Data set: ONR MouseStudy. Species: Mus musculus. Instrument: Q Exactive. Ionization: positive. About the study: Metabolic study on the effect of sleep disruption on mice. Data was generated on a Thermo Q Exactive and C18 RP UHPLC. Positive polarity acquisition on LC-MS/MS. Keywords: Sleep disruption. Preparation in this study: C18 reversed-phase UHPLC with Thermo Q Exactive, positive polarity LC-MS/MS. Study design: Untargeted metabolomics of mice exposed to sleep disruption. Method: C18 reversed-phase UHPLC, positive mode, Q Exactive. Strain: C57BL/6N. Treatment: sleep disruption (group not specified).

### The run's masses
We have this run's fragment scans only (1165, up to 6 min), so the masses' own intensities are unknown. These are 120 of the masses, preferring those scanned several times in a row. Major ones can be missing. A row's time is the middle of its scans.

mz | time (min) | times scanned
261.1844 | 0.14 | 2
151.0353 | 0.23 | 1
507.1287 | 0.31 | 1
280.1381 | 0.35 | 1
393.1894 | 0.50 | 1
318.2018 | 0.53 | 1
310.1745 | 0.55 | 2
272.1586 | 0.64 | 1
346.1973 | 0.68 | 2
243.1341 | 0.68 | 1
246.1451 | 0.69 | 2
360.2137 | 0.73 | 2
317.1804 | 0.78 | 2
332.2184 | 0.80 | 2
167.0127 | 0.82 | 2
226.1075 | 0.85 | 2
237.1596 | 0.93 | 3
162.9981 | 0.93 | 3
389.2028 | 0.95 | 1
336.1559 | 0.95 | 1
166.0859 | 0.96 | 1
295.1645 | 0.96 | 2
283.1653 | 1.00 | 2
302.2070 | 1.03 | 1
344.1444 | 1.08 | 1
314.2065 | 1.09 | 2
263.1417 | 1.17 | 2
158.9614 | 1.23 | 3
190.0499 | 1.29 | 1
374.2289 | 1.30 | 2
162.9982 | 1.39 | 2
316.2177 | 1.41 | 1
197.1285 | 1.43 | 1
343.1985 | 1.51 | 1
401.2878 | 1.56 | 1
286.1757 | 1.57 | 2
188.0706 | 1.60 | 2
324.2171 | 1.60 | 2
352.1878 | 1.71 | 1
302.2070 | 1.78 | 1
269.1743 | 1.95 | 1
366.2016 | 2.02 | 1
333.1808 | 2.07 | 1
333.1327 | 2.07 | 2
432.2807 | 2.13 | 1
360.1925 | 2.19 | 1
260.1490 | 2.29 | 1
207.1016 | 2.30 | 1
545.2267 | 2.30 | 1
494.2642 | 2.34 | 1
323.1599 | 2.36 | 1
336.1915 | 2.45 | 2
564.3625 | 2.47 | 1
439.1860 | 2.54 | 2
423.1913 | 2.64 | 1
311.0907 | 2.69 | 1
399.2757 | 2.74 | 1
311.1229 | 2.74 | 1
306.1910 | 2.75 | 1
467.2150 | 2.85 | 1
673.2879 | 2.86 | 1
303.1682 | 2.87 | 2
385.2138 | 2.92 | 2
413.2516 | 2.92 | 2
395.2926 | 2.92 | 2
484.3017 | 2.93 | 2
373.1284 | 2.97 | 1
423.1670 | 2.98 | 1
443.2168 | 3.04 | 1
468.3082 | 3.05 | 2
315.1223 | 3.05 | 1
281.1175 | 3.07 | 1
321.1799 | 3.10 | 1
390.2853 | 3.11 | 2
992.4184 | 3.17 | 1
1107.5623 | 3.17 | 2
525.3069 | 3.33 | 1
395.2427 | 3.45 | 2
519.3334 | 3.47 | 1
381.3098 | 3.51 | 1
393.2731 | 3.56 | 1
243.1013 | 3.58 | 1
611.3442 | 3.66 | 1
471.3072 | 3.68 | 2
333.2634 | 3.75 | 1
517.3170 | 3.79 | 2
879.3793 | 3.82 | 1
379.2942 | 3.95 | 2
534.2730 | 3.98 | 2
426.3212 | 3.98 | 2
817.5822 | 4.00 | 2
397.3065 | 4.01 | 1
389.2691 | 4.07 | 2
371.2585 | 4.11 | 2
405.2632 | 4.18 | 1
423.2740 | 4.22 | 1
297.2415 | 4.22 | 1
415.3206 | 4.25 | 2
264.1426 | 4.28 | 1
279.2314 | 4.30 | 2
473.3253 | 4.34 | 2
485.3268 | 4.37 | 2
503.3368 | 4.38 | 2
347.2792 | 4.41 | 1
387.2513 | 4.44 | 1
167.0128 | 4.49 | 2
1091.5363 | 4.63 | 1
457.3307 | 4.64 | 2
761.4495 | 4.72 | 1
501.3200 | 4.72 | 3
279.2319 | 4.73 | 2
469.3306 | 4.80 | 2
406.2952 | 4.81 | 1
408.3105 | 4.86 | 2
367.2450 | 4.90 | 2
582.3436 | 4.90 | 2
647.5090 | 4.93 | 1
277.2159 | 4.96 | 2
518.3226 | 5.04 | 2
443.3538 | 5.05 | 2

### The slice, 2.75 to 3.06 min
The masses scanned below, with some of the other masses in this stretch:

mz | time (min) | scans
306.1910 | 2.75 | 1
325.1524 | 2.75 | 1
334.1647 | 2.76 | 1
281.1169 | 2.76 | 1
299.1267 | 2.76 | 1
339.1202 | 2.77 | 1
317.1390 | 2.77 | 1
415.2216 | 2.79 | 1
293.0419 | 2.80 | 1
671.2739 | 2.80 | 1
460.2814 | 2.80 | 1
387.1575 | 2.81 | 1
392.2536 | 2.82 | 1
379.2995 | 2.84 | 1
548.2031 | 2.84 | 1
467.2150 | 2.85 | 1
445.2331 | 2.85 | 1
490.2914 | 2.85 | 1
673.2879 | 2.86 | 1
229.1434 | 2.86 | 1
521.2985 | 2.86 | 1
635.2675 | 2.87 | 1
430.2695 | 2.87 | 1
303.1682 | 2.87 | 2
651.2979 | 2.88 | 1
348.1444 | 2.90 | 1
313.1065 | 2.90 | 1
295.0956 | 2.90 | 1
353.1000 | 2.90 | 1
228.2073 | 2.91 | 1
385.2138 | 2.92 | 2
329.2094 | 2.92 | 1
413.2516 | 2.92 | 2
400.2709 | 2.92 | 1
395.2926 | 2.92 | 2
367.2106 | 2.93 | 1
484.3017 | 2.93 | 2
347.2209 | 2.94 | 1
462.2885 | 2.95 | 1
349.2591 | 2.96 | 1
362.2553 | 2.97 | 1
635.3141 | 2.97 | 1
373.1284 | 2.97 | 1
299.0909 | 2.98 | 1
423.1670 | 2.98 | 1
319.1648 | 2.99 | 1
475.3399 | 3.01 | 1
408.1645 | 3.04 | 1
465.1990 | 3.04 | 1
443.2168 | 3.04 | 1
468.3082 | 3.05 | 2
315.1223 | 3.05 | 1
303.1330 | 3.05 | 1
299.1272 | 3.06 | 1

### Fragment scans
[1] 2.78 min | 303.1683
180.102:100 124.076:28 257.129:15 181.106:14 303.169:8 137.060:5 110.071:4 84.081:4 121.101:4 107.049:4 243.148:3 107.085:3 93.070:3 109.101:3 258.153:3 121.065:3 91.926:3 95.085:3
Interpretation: Best ion formula, uncertain: C17H23N2O3+.
Peaks: 303.169 C17H23N2O3+ (precursor) | 257.129 C15H17N2O2+ (loss of C2H6O) | 180.102 C10H14NO2+ | 137.060 C8H9O2+ | 124.076 C7H10NO+

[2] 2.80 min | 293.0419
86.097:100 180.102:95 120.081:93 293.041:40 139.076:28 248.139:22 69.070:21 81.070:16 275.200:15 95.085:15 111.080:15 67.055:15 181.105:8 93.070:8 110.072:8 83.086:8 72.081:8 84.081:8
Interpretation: Fragments with one fitting formula: 139.076 C8H11O2+, 111.080 C7H11O+, 95.085 C7H11+, 93.070 C7H9+, 86.097 C5H12N+, 84.081 C5H10N+, 83.086 C6H11+, 81.070 C6H9+, 72.081 C4H10N+, 69.070 C5H9+, 67.055 C5H7+. Commonly read as 86.097 (leucine or isoleucine immonium), though other structures fit.

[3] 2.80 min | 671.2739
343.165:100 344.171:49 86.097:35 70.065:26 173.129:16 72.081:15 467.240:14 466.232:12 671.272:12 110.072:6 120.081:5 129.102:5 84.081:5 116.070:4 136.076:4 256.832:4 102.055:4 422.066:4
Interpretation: Fragments with one fitting formula: 173.129 C8H17N2O2+, 129.102 C6H13N2O+, 120.081 C8H10N+, 86.097 C5H12N+, 84.081 C5H10N+, 72.081 C4H10N+, 70.065 C4H8N+. Commonly read as 86.097 (leucine or isoleucine immonium), 70.065 (proline immonium), though other structures fit.

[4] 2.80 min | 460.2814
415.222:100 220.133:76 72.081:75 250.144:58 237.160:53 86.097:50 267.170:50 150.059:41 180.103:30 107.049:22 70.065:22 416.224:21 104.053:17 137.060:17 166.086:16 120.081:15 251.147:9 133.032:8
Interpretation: Precursor loses C2H7N to 415.222. Fragments with one fitting formula: 120.081 C8H10N+, 107.049 C7H7O+, 86.097 C5H12N+, 72.081 C4H10N+, 70.065 C4H8N+. Commonly read as 86.097 (leucine or isoleucine immonium), 70.065 (proline immonium), though other structures fit.

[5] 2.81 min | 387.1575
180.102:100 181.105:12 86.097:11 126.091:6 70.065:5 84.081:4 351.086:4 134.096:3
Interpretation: Ranked ion formulas (unconfirmed): C17H27N2O6S+, score 0.20. Fragments with one fitting formula: 86.097 C5H12N+.

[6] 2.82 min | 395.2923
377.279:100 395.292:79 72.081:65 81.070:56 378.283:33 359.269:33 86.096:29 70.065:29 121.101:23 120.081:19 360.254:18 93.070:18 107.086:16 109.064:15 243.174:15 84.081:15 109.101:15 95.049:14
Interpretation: Best ion formula, uncertain: C22H39N2O4+.
Peaks: 395.292 C22H39N2O4+ (precursor) | 377.279 C22H37N2O3+ (loss of H2O) | 360.254 C22H34NO3+ (loss of H2O + NH3) | 359.269 C22H35N2O2+ (loss of 2 H2O) | 121.101 C9H13+ | 120.081 C8H10N+ | 109.101 C8H13+ | 109.064 C7H9O+ | 107.086 C8H11+ | 95.049 C6H7O+ | 93.070 C7H9+ | 86.096 C5H12N+ | 84.081 C5H10N+ | 81.070 C6H9+ | 72.081 C4H10N+ | 70.065 C4H8N+

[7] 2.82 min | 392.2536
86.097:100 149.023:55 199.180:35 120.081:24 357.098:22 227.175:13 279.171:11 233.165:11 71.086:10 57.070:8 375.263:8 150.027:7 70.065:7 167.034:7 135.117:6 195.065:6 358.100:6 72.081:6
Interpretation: Tentatively Leu-Ile-Phe, CCC(C)C(NC(=O)C(N)CC(C)C)C(=O)NC(Cc1ccccc1)C(=O)O or a related isomer (C21H33N3O4, [M+H]+).
Peaks: 279.171 C15H23N2O3+ | 233.165 C14H21N2O+ | 227.175 C12H23N2O2+ | 199.180 C11H23N2O+ | 195.065 C10H11O4+ | 167.034 C8H7O4+ | 149.023 C8H5O3+ | 135.117 C10H15+ | 120.081 C8H10N+ | 86.097 C5H12N+ | 72.081 C4H10N+ | 71.086 C5H11+ | 70.065 C4H8N+ | 57.070 C4H9+

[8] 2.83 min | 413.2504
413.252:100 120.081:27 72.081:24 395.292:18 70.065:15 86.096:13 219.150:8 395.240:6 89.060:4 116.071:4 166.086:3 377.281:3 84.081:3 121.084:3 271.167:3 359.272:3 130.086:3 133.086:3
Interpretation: Precursor loses H2O to 395.240. Fragments with one fitting formula: 130.086 C6H12NO2+, 120.081 C8H10N+, 116.071 C5H10NO2+, 89.060 C4H9O2+, 86.096 C5H12N+, 84.081 C5H10N+, 72.081 C4H10N+, 70.065 C4H8N+. Commonly read as 120.081 (phenylalanine immonium), 86.096 (leucine or isoleucine immonium), 70.065 (proline immonium), though other structures fit.

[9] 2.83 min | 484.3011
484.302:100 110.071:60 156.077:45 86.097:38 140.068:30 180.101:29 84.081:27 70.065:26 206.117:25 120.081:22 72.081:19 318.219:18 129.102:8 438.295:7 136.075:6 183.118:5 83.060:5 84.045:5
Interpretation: Likely formula C24H41N3O7 ([M+H]+, ion C24H42N3O7+). A better scan would help confirm this.
Peaks: 484.302 C24H42N3O7+ (precursor) | 438.295 C23H40N3O5+ (loss of CH2O2) | 206.117 C12H16NO2+ | 180.101 C10H14NO2+ | 156.077 C6H10N3O2+ | 136.075 C8H10NO+ | 129.102 C6H13N2O+ | 120.081 C8H10N+ | 110.071 C5H8N3+ | 86.097 C5H12N+ | 84.081 C5H10N+ | 84.045 C4H6NO+ | 83.060 C4H7N2+ | 72.081 C4H10N+ | 70.065 C4H8N+

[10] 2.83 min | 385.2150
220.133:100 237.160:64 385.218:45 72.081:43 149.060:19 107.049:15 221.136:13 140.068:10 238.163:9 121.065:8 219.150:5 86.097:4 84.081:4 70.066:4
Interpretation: Ranked ion formulas (unconfirmed): C19H33N2O4S+, score 0.59. Top candidate: [M+H]+ of C19H32N2O4S. If C19H33N2O4S+: assigned ions: 237.160 C13H21N2O2+, 220.133 C13H18NO2+, 219.150 C13H19N2O+, 149.060 C9H9O2+, 121.065 C8H9O+, 107.049 C7H7O+, 72.081 C4H10N+.

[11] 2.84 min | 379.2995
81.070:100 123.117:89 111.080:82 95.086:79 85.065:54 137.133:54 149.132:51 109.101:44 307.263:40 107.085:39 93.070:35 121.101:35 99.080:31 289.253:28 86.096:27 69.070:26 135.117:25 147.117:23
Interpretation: The ion is best explained as C27H39O+.
Peaks: 289.253 C20H33O+ (loss of C7H6) | 149.132 C11H17+ | 147.117 C11H15+ | 137.133 C10H17+ | 135.117 C10H15+ | 123.117 C9H15+ | 121.101 C9H13+ | 111.080 C7H11O+ | 109.101 C8H13+ | 107.085 C8H11+ | 99.080 C6H11O+ | 95.086 C7H11+ | 93.070 C7H9+ | 85.065 C5H9O+ | 81.070 C6H9+ | 69.070 C5H9+

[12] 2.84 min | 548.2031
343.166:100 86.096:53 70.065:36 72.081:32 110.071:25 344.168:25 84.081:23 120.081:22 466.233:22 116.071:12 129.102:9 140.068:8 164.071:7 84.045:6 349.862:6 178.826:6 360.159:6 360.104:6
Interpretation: Likely formula C29H29N3O8 ([M+H]+, ion C29H30N3O8+). A better scan would help confirm this.
Possible structures for C29H29N3O8 [M+H]+ (probability): 0.13 CC(=O)NC1Cc2ccc(cc2)Oc2cc(ccc2O)CC(C(=O)O)N=C(O)C(Cc2ccc(O)cc2)N=C1O | 0.11 CC(=O)NC1Cc2cccc(c2)Oc2cc(ccc2O)CC(C(=O)O)NC(=O)C(Cc2ccc(O)cc2)NC1=O | 0.76 not listed
Peaks: 360.159 C23H22NO3+ | 343.166 C19H23N2O4+ | 164.071 C9H10NO2+ | 129.102 C6H13N2O+ | 120.081 C8H10N+ | 116.071 C5H10NO2+ | 110.071 C5H8N3+ | 86.096 C5H12N+ | 84.081 C5H10N+ | 84.045 C4H6NO+ | 72.081 C4H10N+ | 70.065 C4H8N+

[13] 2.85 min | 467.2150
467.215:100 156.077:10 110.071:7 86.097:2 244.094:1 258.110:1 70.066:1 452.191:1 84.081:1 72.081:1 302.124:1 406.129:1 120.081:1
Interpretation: Ion formula C24H32N2NaO6+; adduct and structure open. This ion alone may not settle the call.

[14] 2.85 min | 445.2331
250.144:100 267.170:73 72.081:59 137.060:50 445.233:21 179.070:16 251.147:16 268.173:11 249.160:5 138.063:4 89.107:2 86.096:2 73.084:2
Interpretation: [M+H]+ of C24H32N2O6; best candidate, uncertain: JBIR-94, COc1cc(CCC(=O)NCCCCNC(=O)CCc2ccc(O)c(OC)c2)ccc1O. Class: Phenols.
Possible structures for C24H32N2O6 [M+H]+ (probability): 0.70 JBIR-94, COc1cc(CCC(=O)NCCCCNC(=O)CCc2ccc(O)c(OC)c2)ccc1O | 0.30 not listed
Peaks: 445.233 C24H33N2O6+ (precursor) | 267.170 C14H23N2O3+ | 250.144 C14H20NO3+ | 249.160 C14H21N2O2+ | 179.070 C10H11O3+ | 137.060 C8H9O2+ | 72.081 C4H10N+

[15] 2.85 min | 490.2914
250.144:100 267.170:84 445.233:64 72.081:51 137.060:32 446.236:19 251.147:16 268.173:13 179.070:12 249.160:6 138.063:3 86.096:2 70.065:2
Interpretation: Best ion formula, uncertain: C26H40N3O6+.
Peaks: 445.233 C24H33N2O6+ (loss of C2H7N) | 267.170 C14H23N2O3+ | 250.144 C14H20NO3+ | 249.160 C14H21N2O2+ | 179.070 C10H11O3+ | 137.060 C8H9O2+ | 72.081 C4H10N+

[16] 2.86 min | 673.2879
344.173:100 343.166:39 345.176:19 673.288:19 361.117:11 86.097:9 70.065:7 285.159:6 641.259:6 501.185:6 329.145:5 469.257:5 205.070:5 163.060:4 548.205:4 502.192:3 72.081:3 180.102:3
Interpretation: Best ion formula, uncertain: C34H42N4NaO9+. A better scan would help confirm this.
Peaks: 673.288 C34H42N4NaO9+ (precursor) | 641.259 C33H38N4NaO8+ (loss of CH4O) | 344.173 C20H23N3NaO+ | 285.159 C17H21N2O2+ | 86.097 C5H12N+ | 70.065 C4H8N+

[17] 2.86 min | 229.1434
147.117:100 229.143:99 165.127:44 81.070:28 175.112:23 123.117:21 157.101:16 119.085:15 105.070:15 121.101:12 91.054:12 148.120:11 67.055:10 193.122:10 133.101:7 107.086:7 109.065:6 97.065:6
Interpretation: Likely the lipid FA 12:2;O2 (C12H20O4, [M+H]+).
Peaks: 229.143 C12H21O4+ (precursor) | 193.122 C12H17O2+ (loss of 2 H2O) | 175.112 C12H15O+ (loss of 3 H2O) | 165.127 C11H17O+ (loss of CH2O2 + H2O) | 157.101 C12H13+ | 147.117 C11H15+ | 133.101 C10H13+ | 123.117 C9H15+ | 121.101 C9H13+ | 119.085 C9H11+ | 109.065 C7H9O+ | 107.086 C8H11+ | 105.070 C8H9+ | 97.065 C6H9O+ | 91.054 C7H7+ | 81.070 C6H9+ | 67.055 C5H7+

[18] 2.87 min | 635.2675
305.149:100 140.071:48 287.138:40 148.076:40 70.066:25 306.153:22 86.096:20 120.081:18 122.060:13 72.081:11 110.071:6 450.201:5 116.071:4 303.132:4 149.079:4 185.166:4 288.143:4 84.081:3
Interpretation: Likely formula C33H38N4O9 ([M+H]+, ion C33H39N4O9+). A better scan would help confirm this.
Peaks: 450.201 C25H28N3O5+ | 305.149 C16H21N2O4+ | 287.138 C16H19N2O3+ | 148.076 C9H10NO+ | 140.071 C7H10NO2+ | 122.060 C7H8NO+ | 120.081 C8H10N+ | 116.071 C5H10NO2+ | 110.071 C5H8N3+ | 86.096 C5H12N+ | 72.081 C4H10N+ | 70.066 C4H8N+

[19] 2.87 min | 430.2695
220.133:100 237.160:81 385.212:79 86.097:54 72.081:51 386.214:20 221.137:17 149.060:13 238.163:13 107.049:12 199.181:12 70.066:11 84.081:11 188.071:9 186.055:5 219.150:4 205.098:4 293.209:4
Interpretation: Ranked ion formulas (unconfirmed): C24H36N3O4+, score 0.45. Precursor loses C2H7N to 385.212. Fragments with one fitting formula: 107.049 C7H7O+, 86.097 C5H12N+, 84.081 C5H10N+, 72.081 C4H10N+, 70.066 C4H8N+. Commonly read as 86.097 (leucine or isoleucine immonium), though other structures fit.

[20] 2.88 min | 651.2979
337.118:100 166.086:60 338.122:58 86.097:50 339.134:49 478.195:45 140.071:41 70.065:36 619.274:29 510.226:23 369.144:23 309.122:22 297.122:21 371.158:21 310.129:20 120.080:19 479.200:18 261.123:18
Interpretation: Precursor loses CH4O to 619.274. Fragments with one fitting formula: 140.071 C7H10NO2+, 120.080 C8H10N+, 86.097 C5H12N+, 70.065 C4H8N+. Commonly read as 120.080 (phenylalanine immonium), 86.097 (leucine or isoleucine immonium), 70.065 (proline immonium), though other structures fit.

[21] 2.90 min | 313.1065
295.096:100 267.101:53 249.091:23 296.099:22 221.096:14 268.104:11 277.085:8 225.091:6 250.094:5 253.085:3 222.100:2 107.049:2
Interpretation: Likely formula C18H16O5 ([M+H]+, ion C18H17O5+).
Peaks: 295.096 C18H15O4+ (loss of H2O) | 277.085 C18H13O3+ (loss of 2 H2O) | 267.101 C17H15O3+ (loss of CH2O2) | 249.091 C17H13O2+ (loss of CH2O2 + H2O) | 225.091 C15H13O2+ (loss of C3H4O3) | 221.096 C16H13O+ (loss of C2H4O4)

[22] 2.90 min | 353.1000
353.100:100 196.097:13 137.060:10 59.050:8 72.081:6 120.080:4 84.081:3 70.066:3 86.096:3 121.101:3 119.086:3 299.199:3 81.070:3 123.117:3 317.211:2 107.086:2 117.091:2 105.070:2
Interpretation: Ranked ion formulas (unconfirmed): C12H21N2O8S+, score 0.09. Fragments with one fitting formula: 123.117 C9H15+, 121.101 C9H13+, 120.080 C8H10N+, 119.086 C9H11+, 117.091 C6H13O2+, 107.086 C8H11+, 105.070 C8H9+, 86.096 C5H12N+, 84.081 C5H10N+, 81.070 C6H9+, 72.081 C4H10N+, 70.066 C4H8N+, 59.050 C3H7O+. Commonly read as 120.080 (phenylalanine immonium), 86.096 (leucine or isoleucine immonium), 84.081 (lysine or pipecolate immonium), though other structures fit.

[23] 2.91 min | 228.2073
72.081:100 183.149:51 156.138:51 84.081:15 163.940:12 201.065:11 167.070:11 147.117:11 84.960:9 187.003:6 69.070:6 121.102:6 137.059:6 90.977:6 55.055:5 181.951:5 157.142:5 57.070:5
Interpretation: Ion formula C12H26N3O+; adduct and structure open. A better scan would help confirm this.
Peaks: 183.149 C10H19N2O+ (loss of C2H7N) | 156.138 C9H18NO+ (loss of C3H8N2) | 121.102 C9H13+ | 84.081 C5H10N+ | 72.081 C4H10N+ | 69.070 C5H9+ | 57.070 C4H9+ | 55.055 C4H7+

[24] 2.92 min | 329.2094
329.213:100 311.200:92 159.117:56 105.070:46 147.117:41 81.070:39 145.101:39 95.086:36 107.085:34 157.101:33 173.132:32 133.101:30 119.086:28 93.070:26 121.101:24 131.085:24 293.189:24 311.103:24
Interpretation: Precursor loses H2O to 311.200, 2 H2O to 293.189. Fragments with one fitting formula: 173.132 C13H17+, 159.117 C12H15+, 157.101 C12H13+, 147.117 C11H15+, 145.101 C11H13+, 133.101 C10H13+, 131.085 C10H11+, 121.101 C9H13+, 119.086 C9H11+, 107.085 C8H11+, 105.070 C8H9+, 95.086 C7H11+, 93.070 C7H9+, 81.070 C6H9+.

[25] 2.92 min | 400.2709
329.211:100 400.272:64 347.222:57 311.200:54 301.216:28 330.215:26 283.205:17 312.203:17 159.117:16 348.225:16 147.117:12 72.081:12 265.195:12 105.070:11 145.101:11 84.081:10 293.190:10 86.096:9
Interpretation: Ranked ion formulas (unconfirmed): C21H38NO6+, score 0.09. Fragments with one fitting formula: 159.117 C12H15+, 147.117 C11H15+, 145.101 C11H13+, 105.070 C8H9+, 86.096 C5H12N+, 84.081 C5H10N+, 72.081 C4H10N+.

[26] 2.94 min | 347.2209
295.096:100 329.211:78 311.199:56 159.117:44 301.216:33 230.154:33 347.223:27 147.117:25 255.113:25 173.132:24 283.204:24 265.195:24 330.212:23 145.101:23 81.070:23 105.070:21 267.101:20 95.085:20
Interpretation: Ion formula C21H31O4+; adduct and structure open.
Possible structures for C21H32O5 [M+H-H2O]+ (probability): 0.11 Tetrahydrocortisone, CC12CCC(O)CC1CCC1C2C(=O)CC2(C)C1CCC2(O)C(=O)CO | 0.89 not listed
Peaks: 347.223 C21H31O4+ (precursor) | 329.211 C21H29O3+ (loss of H2O) | 311.199 C21H27O2+ (loss of 2 H2O) | 301.216 C20H29O2+ (loss of CH2O2) | 265.195 C20H25+ | 173.132 C13H17+ | 159.117 C12H15+ | 147.117 C11H15+ | 145.101 C11H13+ | 105.070 C8H9+ | 95.085 C7H11+ | 81.070 C6H9+

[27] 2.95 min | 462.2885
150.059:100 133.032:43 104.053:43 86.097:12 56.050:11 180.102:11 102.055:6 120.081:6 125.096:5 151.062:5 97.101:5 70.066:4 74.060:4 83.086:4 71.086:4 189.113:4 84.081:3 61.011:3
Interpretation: Best ion formula, uncertain: C23H44NO6S+.
Peaks: 180.102 C10H14NO2+ | 150.059 C5H12NO2S+ | 133.032 C5H9O2S+ | 125.096 C8H13O+ | 120.081 C8H10N+ | 104.053 C4H10NS+ | 102.055 C4H8NO2+ | 97.101 C7H13+ | 86.097 C5H12N+ | 70.066 C4H8N+ | 56.050 C3H6N+

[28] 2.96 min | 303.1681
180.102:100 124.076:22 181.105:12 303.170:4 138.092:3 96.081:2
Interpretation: Likely formula C17H22N2O3 ([M+H]+, ion C17H23N2O3+).
Peaks: 303.170 C17H23N2O3+ (precursor) | 180.102 C10H14NO2+ | 124.076 C7H10NO+

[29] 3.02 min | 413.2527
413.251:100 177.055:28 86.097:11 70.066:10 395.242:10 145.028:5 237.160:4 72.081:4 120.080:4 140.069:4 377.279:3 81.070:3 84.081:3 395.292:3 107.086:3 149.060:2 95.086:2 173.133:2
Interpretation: Precursor loses H2O to 395.242. Fragments with one fitting formula: 173.133 C13H17+, 120.080 C8H10N+, 107.086 C8H11+, 95.086 C7H11+, 86.097 C5H12N+, 84.081 C5H10N+, 81.070 C6H9+, 72.081 C4H10N+, 70.066 C4H8N+. Commonly read as 86.097 (leucine or isoleucine immonium), 70.066 (proline immonium), though other structures fit.

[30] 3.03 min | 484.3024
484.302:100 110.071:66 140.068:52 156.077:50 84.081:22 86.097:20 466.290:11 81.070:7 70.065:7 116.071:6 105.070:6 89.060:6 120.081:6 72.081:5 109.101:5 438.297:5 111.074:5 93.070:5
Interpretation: Likely formula C24H41N3O7 ([M+H]+, ion C24H42N3O7+). Class: Carboxylic acids and derivatives. A better scan would help confirm this.
Peaks: 484.302 C24H42N3O7+ (precursor) | 466.290 C24H40N3O6+ (loss of H2O) | 438.297 C23H40N3O5+ (loss of CH2O2) | 156.077 C6H10N3O2+ | 120.081 C8H10N+ | 116.071 C5H10NO2+ | 110.071 C5H8N3+ | 109.101 C8H13+ | 105.070 C8H9+ | 93.070 C7H9+ | 86.097 C5H12N+ | 84.081 C5H10N+ | 81.070 C6H9+ | 72.081 C4H10N+ | 70.065 C4H8N+

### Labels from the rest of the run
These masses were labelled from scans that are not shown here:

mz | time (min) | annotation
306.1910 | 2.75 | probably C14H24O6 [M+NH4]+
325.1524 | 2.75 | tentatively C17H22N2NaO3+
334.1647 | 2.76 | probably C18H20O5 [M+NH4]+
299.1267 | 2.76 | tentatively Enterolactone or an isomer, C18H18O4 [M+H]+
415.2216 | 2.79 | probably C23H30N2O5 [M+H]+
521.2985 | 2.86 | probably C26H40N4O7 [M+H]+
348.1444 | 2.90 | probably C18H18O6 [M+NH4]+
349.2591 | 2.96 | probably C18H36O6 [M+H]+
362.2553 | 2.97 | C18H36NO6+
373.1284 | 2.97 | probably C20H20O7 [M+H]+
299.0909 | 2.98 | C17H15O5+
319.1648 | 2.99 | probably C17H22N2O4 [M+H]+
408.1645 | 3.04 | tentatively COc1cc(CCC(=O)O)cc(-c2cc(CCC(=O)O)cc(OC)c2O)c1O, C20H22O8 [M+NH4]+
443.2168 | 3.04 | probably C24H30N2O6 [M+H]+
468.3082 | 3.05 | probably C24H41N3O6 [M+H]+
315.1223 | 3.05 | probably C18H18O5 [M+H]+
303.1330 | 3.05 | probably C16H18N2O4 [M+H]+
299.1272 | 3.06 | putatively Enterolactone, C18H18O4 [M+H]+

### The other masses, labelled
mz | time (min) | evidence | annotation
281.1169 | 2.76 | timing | probably [M+H-H2O]+ of the molecule that gives 299.1267 (tentatively Enterolactone or an isomer)
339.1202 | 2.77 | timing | probably [M+Na]+ of the molecule that gives 334.1647 (C18H20O5)
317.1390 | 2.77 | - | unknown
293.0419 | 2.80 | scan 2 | unknown
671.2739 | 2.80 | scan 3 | unknown
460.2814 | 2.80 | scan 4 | unknown
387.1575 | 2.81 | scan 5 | unknown
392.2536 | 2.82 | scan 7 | tentatively Leu-Ile-Phe or an isomer, C21H33N3O4 [M+H]+
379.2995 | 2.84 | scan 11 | C27H39O+
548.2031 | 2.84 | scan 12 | probably C29H29N3O8 [M+H]+
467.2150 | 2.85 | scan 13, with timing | probably [M+Na]+ of the molecule that gives 445.2331 (tentatively JBIR-94)
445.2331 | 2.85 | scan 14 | tentatively JBIR-94, C24H32N2O6 [M+H]+
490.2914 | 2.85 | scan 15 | tentatively C26H40N3O6+
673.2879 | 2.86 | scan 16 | tentatively C34H42N4NaO9+
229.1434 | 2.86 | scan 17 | likely FA 12:2;O2, C12H20O4 [M+H]+
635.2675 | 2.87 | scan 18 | probably C33H38N4O9 [M+H]+
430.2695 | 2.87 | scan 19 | unknown
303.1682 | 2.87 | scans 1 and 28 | probably C17H22N2O3 [M+H]+
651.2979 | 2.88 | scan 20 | unknown
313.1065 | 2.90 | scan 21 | probably C18H16O5 [M+H]+
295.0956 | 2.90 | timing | probably [M+H-H2O]+ of the molecule that gives 313.1065 (C18H16O5)
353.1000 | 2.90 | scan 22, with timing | probably [M+Na]+ of the molecule that gives 348.1444 (C18H18O6)
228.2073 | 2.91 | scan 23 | probably C12H26N3O+
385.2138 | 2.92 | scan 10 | unknown
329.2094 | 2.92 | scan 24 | unknown
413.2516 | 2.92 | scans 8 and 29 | unknown
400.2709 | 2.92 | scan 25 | unknown
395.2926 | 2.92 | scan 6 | tentatively C22H39N2O4+
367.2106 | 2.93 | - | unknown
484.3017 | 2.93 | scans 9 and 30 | probably C24H41N3O7 [M+H]+
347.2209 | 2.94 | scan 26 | C21H31O4+
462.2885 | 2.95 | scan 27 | tentatively C23H44NO6S+
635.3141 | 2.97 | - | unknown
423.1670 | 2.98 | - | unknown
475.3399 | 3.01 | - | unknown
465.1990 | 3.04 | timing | probably [M+Na]+ of the molecule that gives 443.2168 (C24H30N2O6)

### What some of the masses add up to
- At 2.76 min, 2 masses probably come from one molecule, C18H20O5: 334.1647 [M+NH4]+ and 339.1202 [M+Na]+.
- At 2.76 min, 2 masses probably come from one molecule, tentatively Enterolactone or an isomer (C18H18O4): 299.1267 [M+H]+ and 281.1169 [M+H-H2O]+.
- At 2.85 min, 2 masses probably come from one molecule, tentatively JBIR-94 (C24H32N2O6): 445.2331 [M+H]+ and 467.2150 [M+Na]+.
- At 2.90 min, 2 masses probably come from one molecule, C18H18O6: 348.1444 [M+NH4]+ and 353.1000 [M+Na]+.
- At 2.90 min, 2 masses probably come from one molecule, C18H16O5: 313.1065 [M+H]+ and 295.0956 [M+H-H2O]+.
- At 3.04 min, 2 masses probably come from one molecule, C24H30N2O6: 443.2168 [M+H]+ and 465.1990 [M+Na]+.